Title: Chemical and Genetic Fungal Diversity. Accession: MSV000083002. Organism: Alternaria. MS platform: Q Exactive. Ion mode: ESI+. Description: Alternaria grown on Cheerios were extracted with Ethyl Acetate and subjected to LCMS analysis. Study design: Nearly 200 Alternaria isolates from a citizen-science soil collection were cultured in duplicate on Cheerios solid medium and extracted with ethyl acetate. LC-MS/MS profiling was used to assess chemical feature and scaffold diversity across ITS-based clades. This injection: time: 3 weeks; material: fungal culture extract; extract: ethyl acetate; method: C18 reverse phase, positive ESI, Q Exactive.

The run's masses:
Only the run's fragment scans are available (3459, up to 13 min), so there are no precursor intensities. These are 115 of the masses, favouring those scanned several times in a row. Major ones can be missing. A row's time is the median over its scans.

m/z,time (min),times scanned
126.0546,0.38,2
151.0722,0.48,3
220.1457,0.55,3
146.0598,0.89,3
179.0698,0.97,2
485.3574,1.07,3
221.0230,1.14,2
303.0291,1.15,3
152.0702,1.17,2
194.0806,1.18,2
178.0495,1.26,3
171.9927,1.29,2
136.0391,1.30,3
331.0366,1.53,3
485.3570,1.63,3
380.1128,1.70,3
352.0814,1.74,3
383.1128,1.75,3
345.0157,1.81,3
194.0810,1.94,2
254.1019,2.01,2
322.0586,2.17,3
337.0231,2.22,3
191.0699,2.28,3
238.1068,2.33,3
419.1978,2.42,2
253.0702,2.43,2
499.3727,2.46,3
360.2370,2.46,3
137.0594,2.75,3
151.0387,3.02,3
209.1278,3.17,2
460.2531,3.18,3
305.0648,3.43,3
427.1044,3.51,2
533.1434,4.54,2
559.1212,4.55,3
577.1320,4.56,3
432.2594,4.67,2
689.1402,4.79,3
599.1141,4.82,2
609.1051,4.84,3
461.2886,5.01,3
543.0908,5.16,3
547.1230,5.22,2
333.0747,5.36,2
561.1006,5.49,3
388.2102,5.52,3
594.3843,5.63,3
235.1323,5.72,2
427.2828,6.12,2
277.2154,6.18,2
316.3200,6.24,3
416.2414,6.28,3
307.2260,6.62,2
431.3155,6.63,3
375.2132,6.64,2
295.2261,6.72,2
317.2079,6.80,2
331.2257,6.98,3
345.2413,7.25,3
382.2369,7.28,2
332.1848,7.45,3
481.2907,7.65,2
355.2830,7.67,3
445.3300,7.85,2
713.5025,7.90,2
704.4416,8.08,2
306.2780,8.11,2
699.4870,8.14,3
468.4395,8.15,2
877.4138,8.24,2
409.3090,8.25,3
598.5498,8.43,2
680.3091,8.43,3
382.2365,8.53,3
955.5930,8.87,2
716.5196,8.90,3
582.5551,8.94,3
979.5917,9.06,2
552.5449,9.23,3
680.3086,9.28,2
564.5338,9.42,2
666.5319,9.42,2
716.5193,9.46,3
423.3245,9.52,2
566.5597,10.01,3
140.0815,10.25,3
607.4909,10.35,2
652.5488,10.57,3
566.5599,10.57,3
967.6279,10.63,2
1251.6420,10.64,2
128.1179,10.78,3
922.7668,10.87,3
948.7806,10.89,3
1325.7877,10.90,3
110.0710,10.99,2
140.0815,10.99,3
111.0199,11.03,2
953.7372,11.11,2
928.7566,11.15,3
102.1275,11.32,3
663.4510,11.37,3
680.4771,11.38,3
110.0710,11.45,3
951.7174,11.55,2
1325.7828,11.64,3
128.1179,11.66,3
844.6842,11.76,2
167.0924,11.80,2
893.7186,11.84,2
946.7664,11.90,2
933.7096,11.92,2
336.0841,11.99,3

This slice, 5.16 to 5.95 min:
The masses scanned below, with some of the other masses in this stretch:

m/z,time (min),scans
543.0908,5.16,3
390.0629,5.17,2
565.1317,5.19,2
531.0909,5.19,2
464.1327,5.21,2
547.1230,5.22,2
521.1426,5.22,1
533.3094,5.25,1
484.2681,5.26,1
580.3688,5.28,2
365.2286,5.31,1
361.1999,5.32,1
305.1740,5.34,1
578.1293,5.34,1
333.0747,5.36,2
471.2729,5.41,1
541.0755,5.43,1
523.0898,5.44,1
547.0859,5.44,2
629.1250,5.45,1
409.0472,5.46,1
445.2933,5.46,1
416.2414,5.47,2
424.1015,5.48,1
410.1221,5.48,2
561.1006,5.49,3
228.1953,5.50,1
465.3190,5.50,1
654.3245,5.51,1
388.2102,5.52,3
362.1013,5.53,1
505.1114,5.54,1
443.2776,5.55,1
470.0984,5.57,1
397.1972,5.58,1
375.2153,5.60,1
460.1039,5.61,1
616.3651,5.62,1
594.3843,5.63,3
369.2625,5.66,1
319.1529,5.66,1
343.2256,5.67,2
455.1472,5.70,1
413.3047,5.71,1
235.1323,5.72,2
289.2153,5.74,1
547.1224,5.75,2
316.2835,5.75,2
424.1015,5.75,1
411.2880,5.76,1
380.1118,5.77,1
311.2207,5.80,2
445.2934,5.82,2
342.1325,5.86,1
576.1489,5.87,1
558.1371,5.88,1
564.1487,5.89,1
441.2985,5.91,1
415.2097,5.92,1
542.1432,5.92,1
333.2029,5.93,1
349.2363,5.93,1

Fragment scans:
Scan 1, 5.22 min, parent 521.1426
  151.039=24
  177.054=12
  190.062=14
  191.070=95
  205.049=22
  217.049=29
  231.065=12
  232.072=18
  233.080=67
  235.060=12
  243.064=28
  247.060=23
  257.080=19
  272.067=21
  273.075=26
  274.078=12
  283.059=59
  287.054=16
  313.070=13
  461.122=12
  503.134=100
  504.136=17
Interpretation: Composition C28H25O10+; not identified further.
Annotated peaks:
  503.134: C28H23O9+ (loss of H2O)
  461.122: C26H21O8+ (loss of C2H4O2)
  313.070: C17H13O6+
  287.054: C15H11O6+
  283.059: C16H11O5+
  273.075: C15H13O5+
  272.067: C15H12O5+•
  257.080: C15H13O4+
  247.060: C13H11O5+
  243.064: C14H11O4+
  235.060: C12H11O5+
  233.080: C13H13O4+
  232.072: C13H12O4+•
  231.065: C13H11O4+
  217.049: C12H9O4+
  205.049: C11H9O4+
  191.070: C11H11O3+
  190.062: C11H10O3+•
  177.054: C10H9O3+
  151.039: C8H7O3+

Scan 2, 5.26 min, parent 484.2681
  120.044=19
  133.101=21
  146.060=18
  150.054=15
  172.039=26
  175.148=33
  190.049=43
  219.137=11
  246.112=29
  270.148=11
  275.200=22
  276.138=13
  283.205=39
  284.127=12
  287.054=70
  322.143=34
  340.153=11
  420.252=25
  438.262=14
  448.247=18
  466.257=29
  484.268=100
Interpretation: Composition C28H38NO6+; not identified further.
Annotated peaks:
  484.268: precursor
  466.257: C28H36NO5+ (loss of H2O)
  448.247: C28H34NO4+ (loss of 2 H2O)
  438.262: C27H36NO4+ (loss of CH2O2)
  420.252: C27H34NO3+ (loss of CH2O2 + H2O)
  340.153: C20H22NO4+
  322.143: C20H20NO3+
  287.054: C15H11O6+
  284.127: C17H18NO3+
  283.205: C20H27O+
  276.138: C19H18NO+
  275.200: C18H27O2+
  270.148: C17H20NO2+
  246.112: C14H16NO3+
  219.137: C14H19O2+
  190.049: C10H8NO3+
  175.148: C13H19+
  172.039: C10H6NO2+
  150.054: C8H8NO2+
  146.060: C9H8NO+
  133.101: C10H13+
  120.044: C7H6NO+

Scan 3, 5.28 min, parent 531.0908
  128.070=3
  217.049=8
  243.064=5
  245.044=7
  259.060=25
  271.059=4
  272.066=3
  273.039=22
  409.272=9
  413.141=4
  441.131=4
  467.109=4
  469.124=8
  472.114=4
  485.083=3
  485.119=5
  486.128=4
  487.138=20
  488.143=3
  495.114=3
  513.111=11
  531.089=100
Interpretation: Composition C28H19O11+; not identified further. This scan alone may not settle the call.

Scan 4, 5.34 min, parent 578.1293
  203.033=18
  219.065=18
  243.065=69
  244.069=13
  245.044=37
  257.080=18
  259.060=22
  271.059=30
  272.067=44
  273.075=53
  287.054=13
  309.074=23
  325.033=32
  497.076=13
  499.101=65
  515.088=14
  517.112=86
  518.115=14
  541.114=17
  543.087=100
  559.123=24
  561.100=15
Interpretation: Likely formula C29H20O12 ([M+NH4]+, ion C29H24NO12+).
Annotated peaks:
  561.100: C29H21O12+ (loss of NH3)
  517.112: C28H21O10+ (loss of CH3NO2)
  499.101: C28H19O9+ (loss of CH5NO3)
  325.033: C17H9O7+
  309.074: C18H13O5+
  287.054: C15H11O6+
  273.075: C15H13O5+
  272.067: C15H12O5+•
  271.059: C15H11O5+
  259.060: C14H11O5+
  257.080: C15H13O4+
  245.044: C13H9O5+
  243.065: C14H11O4+
  219.065: C12H11O4+
  203.033: C11H7O4+

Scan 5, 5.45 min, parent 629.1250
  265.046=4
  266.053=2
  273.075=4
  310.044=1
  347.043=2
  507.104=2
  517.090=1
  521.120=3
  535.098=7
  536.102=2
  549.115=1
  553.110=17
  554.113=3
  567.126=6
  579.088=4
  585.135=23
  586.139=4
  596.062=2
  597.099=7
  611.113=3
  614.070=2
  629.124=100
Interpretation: Likely formula C31H26O13 ([M+Na]+, ion C31H26NaO13+).
Annotated peaks:
  629.124: precursor
  611.113: C31H24NaO12+ (loss of H2O)
  597.099: C30H22NaO12+ (loss of CH4O)
  585.135: C30H26NaO11+ (loss of CO2)
  567.126: C30H24NaO10+ (loss of CH2O3)
  549.115: C30H22NaO9+ (loss of CH4O4)
  535.098: C29H20NaO9+ (loss of C2H6O4)
  521.120: C29H22NaO8+
  507.104: C28H20NaO8+
  273.075: C15H13O5+
  265.046: C14H10NaO4+

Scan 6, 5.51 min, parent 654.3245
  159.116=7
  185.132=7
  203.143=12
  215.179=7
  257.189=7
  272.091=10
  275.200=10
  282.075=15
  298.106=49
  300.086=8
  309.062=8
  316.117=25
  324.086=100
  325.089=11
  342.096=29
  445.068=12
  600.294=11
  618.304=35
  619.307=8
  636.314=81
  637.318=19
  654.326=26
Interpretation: Likely formula C36H47NO10 ([M+H]+, ion C36H48NO10+). Likely class: Naphthalenes.
Annotated peaks:
  654.326: precursor
  636.314: C36H46NO9+ (loss of H2O)
  618.304: C36H44NO8+ (loss of 2 H2O)
  600.294: C36H42NO7+ (loss of 3 H2O)
  342.096: C18H16NO6+
  324.086: C18H14NO5+
  316.117: C17H18NO5+
  300.086: C16H14NO5+
  298.106: C17H16NO4+
  282.075: C16H12NO4+
  275.200: C18H27O2+
  272.091: C15H14NO4+
  257.189: C18H25O+
  215.179: C16H23+
  203.143: C14H19O+
  185.132: C14H17+
  159.116: C12H15+

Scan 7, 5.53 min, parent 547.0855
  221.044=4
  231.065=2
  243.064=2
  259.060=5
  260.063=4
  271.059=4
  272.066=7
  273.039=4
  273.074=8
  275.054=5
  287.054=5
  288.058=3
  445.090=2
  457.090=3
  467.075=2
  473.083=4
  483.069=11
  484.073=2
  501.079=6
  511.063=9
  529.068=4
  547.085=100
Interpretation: Likely formula C28H18O12 ([M+H]+, ion C28H19O12+).
Annotated peaks:
  547.085: precursor
  501.079: C27H17O10+ (loss of CH2O2)
  483.069: C27H15O9+ (loss of CH2O2 + H2O)
  467.075: C27H15O8+ (loss of CH4O4)
  457.090: C26H17O8+ (loss of C2H2O4)
  445.090: C25H17O8+
  287.054: C15H11O6+
  275.054: C14H11O6+
  273.039: C14H9O6+
  271.059: C15H11O5+
  259.060: C14H11O5+
  243.064: C14H11O4+
  231.065: C13H11O4+
  221.044: C11H9O5+

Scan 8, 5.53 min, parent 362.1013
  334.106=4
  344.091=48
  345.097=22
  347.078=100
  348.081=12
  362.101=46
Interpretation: Formula C21H15NO5 ([M+H]+), rings plus double bonds: 15. No structure assigned.
Annotated peaks:
  362.101: precursor
  347.078: C20H13NO5+•
  344.091: C21H14NO4+ (loss of H2O)
  334.106: C20H16NO4+ (loss of CO)

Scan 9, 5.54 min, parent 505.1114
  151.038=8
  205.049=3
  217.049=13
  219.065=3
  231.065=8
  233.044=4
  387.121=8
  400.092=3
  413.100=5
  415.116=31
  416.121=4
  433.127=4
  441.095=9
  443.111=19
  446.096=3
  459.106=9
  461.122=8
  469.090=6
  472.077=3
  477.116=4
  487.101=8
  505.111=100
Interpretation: Composition C27H21O10+; not identified further.
Annotated peaks:
  505.111: precursor
  487.101: C27H19O9+ (loss of H2O)
  477.116: C26H21O9+ (loss of CO)
  469.090: C27H17O8+ (loss of 2 H2O)
  461.122: C26H21O8+ (loss of CO2)
  459.106: C26H19O8+ (loss of CH2O2)
  443.111: C26H19O7+ (loss of CH2O3)
  441.095: C26H17O7+ (loss of CH2O2 + H2O)
  433.127: C25H21O7+ (loss of C2O3)
  415.116: C25H19O6+ (loss of C2H2O4)
  413.100: C25H17O6+ (loss of C2H4O4)
  387.121: C24H19O5+
  233.044: C12H9O5+
  231.065: C13H11O4+
  219.065: C12H11O4+
  217.049: C12H9O4+
  205.049: C11H9O4+
  151.038: C8H7O3+

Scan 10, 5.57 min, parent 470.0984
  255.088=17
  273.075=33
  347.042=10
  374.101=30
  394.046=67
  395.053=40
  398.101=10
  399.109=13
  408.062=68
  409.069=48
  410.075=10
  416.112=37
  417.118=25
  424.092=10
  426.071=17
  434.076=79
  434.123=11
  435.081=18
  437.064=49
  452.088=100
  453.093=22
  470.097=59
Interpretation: Mass differences fit H2O to 452.088, HCl to 434.123, CH2O2 to 424.092.

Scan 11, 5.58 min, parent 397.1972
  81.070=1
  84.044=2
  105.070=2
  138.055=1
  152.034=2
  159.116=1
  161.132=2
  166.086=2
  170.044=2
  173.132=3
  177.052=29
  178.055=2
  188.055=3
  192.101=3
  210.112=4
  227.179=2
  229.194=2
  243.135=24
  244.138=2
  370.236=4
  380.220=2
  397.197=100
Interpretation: Likely formula C22H30O5 ([M+Na]+, ion C22H30NaO5+).
Annotated peaks:
  397.197: precursor
  243.135: C14H20NaO2+
  229.194: C17H25+
  227.179: C17H23+
  177.052: C8H10NaO3+
  173.132: C13H17+
  161.132: C12H17+
  159.116: C12H15+
  105.070: C8H9+
  81.070: C6H9+

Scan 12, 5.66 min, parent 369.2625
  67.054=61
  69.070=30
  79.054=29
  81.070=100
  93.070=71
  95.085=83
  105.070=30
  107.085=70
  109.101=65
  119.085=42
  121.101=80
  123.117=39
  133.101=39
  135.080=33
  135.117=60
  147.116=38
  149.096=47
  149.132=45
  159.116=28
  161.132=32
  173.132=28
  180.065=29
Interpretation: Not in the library, but it fragments like MG 18:3 offset by +15.9949 = +O. That gives C21H36O5 ([M+H]+). Probably an extra oxygen (hydroxylated or oxidized form); the site is not known. The formula is firmer than the structure.
Annotated peaks:
  173.132: C13H17+
  161.132: C12H17+
  159.116: C12H15+
  149.132: C11H17+
  149.096: C10H13O+
  147.116: C11H15+
  135.117: C10H15+
  135.080: C9H11O+
  133.101: C10H13+
  123.117: C9H15+
  121.101: C9H13+
  119.085: C9H11+
  109.101: C8H13+
  107.085: C8H11+
  105.070: C8H9+
  95.085: C7H11+
  93.070: C7H9+
  81.070: C6H9+
  79.054: C6H7+
  69.070: C5H9+
  67.054: C5H7+

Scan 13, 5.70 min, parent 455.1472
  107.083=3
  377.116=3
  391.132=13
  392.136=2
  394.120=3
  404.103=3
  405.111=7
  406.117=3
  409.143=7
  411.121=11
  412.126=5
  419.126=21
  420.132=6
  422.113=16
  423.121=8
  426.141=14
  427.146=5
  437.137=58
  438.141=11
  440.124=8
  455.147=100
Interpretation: Likely formula C28H22O6 ([M+H]+, ion C28H23O6+).
Annotated peaks:
  455.147: precursor
  440.124: C27H20O6+•
  437.137: C28H21O5+ (loss of H2O)
  423.121: C27H19O5+ (loss of CH4O)
  422.113: C27H18O5+•
  419.126: C28H19O4+ (loss of 2 H2O)
  411.121: C26H19O5+ (loss of C2H4O)
  409.143: C27H21O4+ (loss of CH2O2)
  405.111: C27H17O4+
  391.132: C27H19O3+ (loss of CH2O2 + H2O)
  377.116: C26H17O3+ (loss of C2H6O3)

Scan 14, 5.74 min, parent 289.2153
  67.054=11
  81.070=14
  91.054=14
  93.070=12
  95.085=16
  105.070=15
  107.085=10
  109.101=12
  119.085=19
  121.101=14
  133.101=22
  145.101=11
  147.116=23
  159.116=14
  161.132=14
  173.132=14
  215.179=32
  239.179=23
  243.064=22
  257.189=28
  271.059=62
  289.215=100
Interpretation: Composition C19H29O2+; not identified further.
Annotated peaks:
  289.215: precursor
  257.189: C18H25O+ (loss of CH4O)
  239.179: C18H23+
  215.179: C16H23+ (loss of C3H6O2)
  173.132: C13H17+
  161.132: C12H17+
  159.116: C12H15+
  147.116: C11H15+
  145.101: C11H13+
  133.101: C10H13+
  121.101: C9H13+
  119.085: C9H11+
  109.101: C8H13+
  107.085: C8H11+
  105.070: C8H9+
  95.085: C7H11+
  93.070: C7H9+
  91.054: C7H7+
  81.070: C6H9+
  67.054: C5H7+

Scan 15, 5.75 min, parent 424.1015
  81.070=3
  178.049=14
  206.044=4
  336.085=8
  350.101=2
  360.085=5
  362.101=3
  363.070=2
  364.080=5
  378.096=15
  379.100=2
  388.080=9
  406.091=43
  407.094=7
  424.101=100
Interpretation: Likely formula C22H17NO8 ([M+H]+, ion C22H18NO8+).
Annotated peaks:
  424.101: precursor
  406.091: C22H16NO7+ (loss of H2O)
  388.080: C22H14NO6+ (loss of 2 H2O)
  378.096: C21H16NO6+ (loss of CH2O2)
  364.080: C20H14NO6+ (loss of C2H4O2)
  362.101: C21H16NO5+ (loss of CH2O3)
  360.085: C21H14NO5+ (loss of CH2O2 + H2O)
  350.101: C20H16NO5+ (loss of C2H2O3)
  336.085: C19H14NO5+ (loss of C3H4O3)
  206.044: C10H8NO4+
  178.049: C9H8NO3+
  81.070: C6H9+

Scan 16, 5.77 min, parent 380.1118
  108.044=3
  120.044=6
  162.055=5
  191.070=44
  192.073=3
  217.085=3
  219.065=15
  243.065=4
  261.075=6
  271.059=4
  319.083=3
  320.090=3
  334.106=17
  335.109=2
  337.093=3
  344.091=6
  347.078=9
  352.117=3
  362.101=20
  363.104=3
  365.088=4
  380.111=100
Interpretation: Likely formula C21H17NO6 ([M+H]+, ion C21H18NO6+).
Annotated peaks:
  380.111: precursor
  362.101: C21H16NO5+ (loss of H2O)
  352.117: C20H18NO5+ (loss of CO)
  347.078: C20H13NO5+•
  344.091: C21H14NO4+ (loss of 2 H2O)
  334.106: C20H16NO4+ (loss of CH2O2)
  320.090: C19H14NO4+ (loss of C2H4O2)
  271.059: C15H11O5+
  261.075: C14H13O5+
  243.065: C14H11O4+
  219.065: C12H11O4+
  217.085: C13H13O3+
  191.070: C11H11O3+
  162.055: C9H8NO2+
  120.044: C7H6NO+
  108.044: C6H6NO+

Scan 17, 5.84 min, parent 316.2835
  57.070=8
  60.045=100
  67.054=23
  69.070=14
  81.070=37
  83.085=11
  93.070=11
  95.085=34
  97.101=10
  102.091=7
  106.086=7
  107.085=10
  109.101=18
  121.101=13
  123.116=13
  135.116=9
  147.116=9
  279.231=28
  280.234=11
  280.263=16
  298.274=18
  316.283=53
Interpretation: Composition C18H38NO3+; not identified further.
Annotated peaks:
  316.283: precursor
  298.274: C18H36NO2+ (loss of H2O)
  280.263: C18H34NO+ (loss of 2 H2O)
  147.116: C11H15+
  135.116: C10H15+
  123.116: C9H15+
  121.101: C9H13+
  109.101: C8H13+
  107.085: C8H11+
  106.086: C4H12NO2+
  102.091: C5H12NO+
  97.101: C7H13+
  95.085: C7H11+
  93.070: C7H9+
  83.085: C6H11+
  81.070: C6H9+
  69.070: C5H9+
  67.054: C5H7+
  60.045: C2H6NO+
  57.070: C4H9+

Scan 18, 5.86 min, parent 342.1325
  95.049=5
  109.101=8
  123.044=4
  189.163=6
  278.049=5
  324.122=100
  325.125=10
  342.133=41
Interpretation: Likely formula C19H19NO5 ([M+H]+, ion C19H20NO5+).
Annotated peaks:
  342.133: precursor
  324.122: C19H18NO4+ (loss of H2O)
  123.044: C7H7O2+
  109.101: C8H13+
  95.049: C6H7O+

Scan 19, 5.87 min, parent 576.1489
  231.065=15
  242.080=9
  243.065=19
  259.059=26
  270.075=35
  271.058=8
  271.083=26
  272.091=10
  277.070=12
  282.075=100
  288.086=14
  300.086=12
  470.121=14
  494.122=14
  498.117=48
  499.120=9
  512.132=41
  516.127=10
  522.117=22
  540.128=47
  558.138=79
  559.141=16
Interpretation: Likely formula C30H25NO11 ([M+H]+, ion C30H26NO11+).
Annotated peaks:
  558.138: C30H24NO10+ (loss of H2O)
  540.128: C30H22NO9+ (loss of 2 H2O)
  522.117: C30H20NO8+ (loss of 3 H2O)
  516.127: C28H22NO9+ (loss of C2H4O2)
  512.132: C29H22NO8+ (loss of CH2O2 + H2O)
  498.117: C28H20NO8+ (loss of C2H6O3)
  494.122: C29H20NO7+
  470.121: C27H20NO7+
  300.086: C16H14NO5+
  288.086: C15H14NO5+
  282.075: C16H12NO4+
  277.070: C14H13O6+
  272.091: C15H14NO4+
  271.083: C15H13NO4+•
  271.058: C15H11O5+
  270.075: C15H12NO4+
  259.059: C14H11O5+
  243.065: C14H11O4+
  242.080: C14H12NO3+
  231.065: C13H11O4+

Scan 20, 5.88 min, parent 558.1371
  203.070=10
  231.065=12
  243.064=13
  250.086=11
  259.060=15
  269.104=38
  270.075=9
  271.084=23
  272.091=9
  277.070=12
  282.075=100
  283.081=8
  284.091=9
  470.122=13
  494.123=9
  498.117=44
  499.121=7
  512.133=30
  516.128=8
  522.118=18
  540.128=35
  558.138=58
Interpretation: Appears at about the same time as scan 19, and together they fit one molecule, C30H25NO11, as [M+H]+ there and [M+H-H2O]+ here. So this ion is probably C30H24NO10+.
Annotated peaks:
  558.138: precursor
  540.128: C30H22NO9+ (loss of H2O)
  522.118: C30H20NO8+ (loss of 2 H2O)
  516.128: C28H22NO9+ (loss of C2H2O)
  512.133: C29H22NO8+ (loss of CH2O2)
  498.117: C28H20NO8+ (loss of C2H4O2)
  494.123: C29H20NO7+ (loss of CH2O2 + H2O)
  470.122: C27H20NO7+ (loss of C3H4O3)
  284.091: C16H14NO4+
  282.075: C16H12NO4+
  277.070: C14H13O6+
  272.091: C15H14NO4+
  271.084: C15H13NO4+•
  270.075: C15H12NO4+
  269.104: C16H15NO3+•
  259.060: C14H11O5+
  250.086: C16H12NO2+
  243.064: C14H11O4+
  231.065: C13H11O4+
  203.070: C12H11O3+

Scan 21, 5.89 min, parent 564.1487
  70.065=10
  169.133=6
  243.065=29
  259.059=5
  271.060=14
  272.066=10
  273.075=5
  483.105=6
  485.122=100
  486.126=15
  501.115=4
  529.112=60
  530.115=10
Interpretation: Likely formula C29H22O11 ([M+NH4]+, ion C29H26NO11+).
Annotated peaks:
  529.112: C29H21O10+ (loss of H2O + NH3)
  501.115: C28H21O9+ (loss of CH5NO2)
  485.122: C28H21O8+ (loss of CH5NO3)
  483.105: C28H19O8+
  273.075: C15H13O5+
  272.066: C15H12O5+•
  271.060: C15H11O5+
  259.059: C14H11O5+
  243.065: C14H11O4+

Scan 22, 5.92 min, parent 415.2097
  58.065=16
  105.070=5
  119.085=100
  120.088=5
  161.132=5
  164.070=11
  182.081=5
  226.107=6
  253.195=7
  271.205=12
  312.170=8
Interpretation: Composition C24H31O6+; not identified further.
Annotated peaks:
  271.205: C19H27O+
  253.195: C19H25+
  161.132: C12H17+
  119.085: C9H11+
  105.070: C8H9+

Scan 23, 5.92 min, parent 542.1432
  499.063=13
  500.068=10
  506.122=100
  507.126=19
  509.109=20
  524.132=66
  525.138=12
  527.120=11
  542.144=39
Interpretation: Composition C30H24NO9+; not identified further.
Annotated peaks:
  542.144: precursor
  527.120: C29H21NO9+•
  524.132: C30H22NO8+ (loss of H2O)
  509.109: C29H19NO8+•
  506.122: C30H20NO7+ (loss of 2 H2O)

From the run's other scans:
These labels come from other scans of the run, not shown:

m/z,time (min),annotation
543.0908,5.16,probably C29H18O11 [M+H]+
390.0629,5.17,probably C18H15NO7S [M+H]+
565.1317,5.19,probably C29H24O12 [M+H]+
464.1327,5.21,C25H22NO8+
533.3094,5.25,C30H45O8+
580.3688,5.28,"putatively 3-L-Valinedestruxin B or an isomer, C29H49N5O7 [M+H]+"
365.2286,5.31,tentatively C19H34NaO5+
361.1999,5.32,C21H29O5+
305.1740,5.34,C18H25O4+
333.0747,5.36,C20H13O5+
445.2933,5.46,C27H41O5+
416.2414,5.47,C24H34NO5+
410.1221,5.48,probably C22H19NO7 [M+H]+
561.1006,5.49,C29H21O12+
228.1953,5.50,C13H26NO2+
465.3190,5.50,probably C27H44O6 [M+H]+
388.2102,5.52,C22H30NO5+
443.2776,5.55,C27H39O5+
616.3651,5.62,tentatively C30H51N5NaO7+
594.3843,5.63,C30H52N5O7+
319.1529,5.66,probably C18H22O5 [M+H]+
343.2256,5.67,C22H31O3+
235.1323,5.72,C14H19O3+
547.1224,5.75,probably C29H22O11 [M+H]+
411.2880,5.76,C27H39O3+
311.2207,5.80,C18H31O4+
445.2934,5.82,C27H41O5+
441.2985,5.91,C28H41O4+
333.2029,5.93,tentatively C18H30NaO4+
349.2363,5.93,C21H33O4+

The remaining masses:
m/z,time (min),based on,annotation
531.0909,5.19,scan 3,probably C28H19O11+
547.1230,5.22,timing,probably [M+H-H2O]+ of the molecule that gives 565.1317 (C29H24O12)
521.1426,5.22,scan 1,C28H25O10+
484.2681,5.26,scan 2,C28H38NO6+
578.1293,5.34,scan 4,probably C29H20O12 [M+NH4]+
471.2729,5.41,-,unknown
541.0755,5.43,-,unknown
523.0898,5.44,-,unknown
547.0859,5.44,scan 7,probably C28H18O12 [M+H]+
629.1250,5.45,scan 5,probably C31H26O13 [M+Na]+
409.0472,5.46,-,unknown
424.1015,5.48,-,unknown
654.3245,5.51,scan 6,probably C36H47NO10 [M+H]+
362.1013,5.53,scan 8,probably C21H15NO5 [M+H]+
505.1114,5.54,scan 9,C27H21O10+
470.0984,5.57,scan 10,unknown
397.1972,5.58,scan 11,probably C22H30O5 [M+Na]+
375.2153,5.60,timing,probably [M+H]+ of the molecule that gives 397.1972 (C22H30O5)
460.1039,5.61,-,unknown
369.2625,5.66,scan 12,probably C21H36O5 [M+H]+
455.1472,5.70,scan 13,probably C28H22O6 [M+H]+
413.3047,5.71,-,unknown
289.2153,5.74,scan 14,C19H29O2+
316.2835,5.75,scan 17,C18H38NO3+
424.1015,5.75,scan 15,probably C22H17NO8 [M+H]+
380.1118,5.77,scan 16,probably C21H17NO6 [M+H]+
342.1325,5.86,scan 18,probably C19H19NO5 [M+H]+
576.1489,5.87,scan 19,probably C30H25NO11 [M+H]+
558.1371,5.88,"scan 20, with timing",probably [M+H-H2O]+ of the molecule that gives 576.1489 (C30H25NO11)
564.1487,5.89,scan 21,probably C29H22O11 [M+NH4]+
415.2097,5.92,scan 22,C24H31O6+
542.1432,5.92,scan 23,C30H24NO9+

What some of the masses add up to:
- At 5.19 min, 2 masses probably come from one molecule, C29H24O12: 565.1317 [M+H]+ and 547.1230 [M+H-H2O]+.
- At 5.58 min, 2 masses probably come from one molecule, C22H30O5: 397.1972 [M+Na]+ and 375.2153 [M+H]+.
- At 5.87 min, 2 masses probably come from one molecule, C30H25NO11: 576.1489 [M+H]+ and 558.1371 [M+H-H2O]+.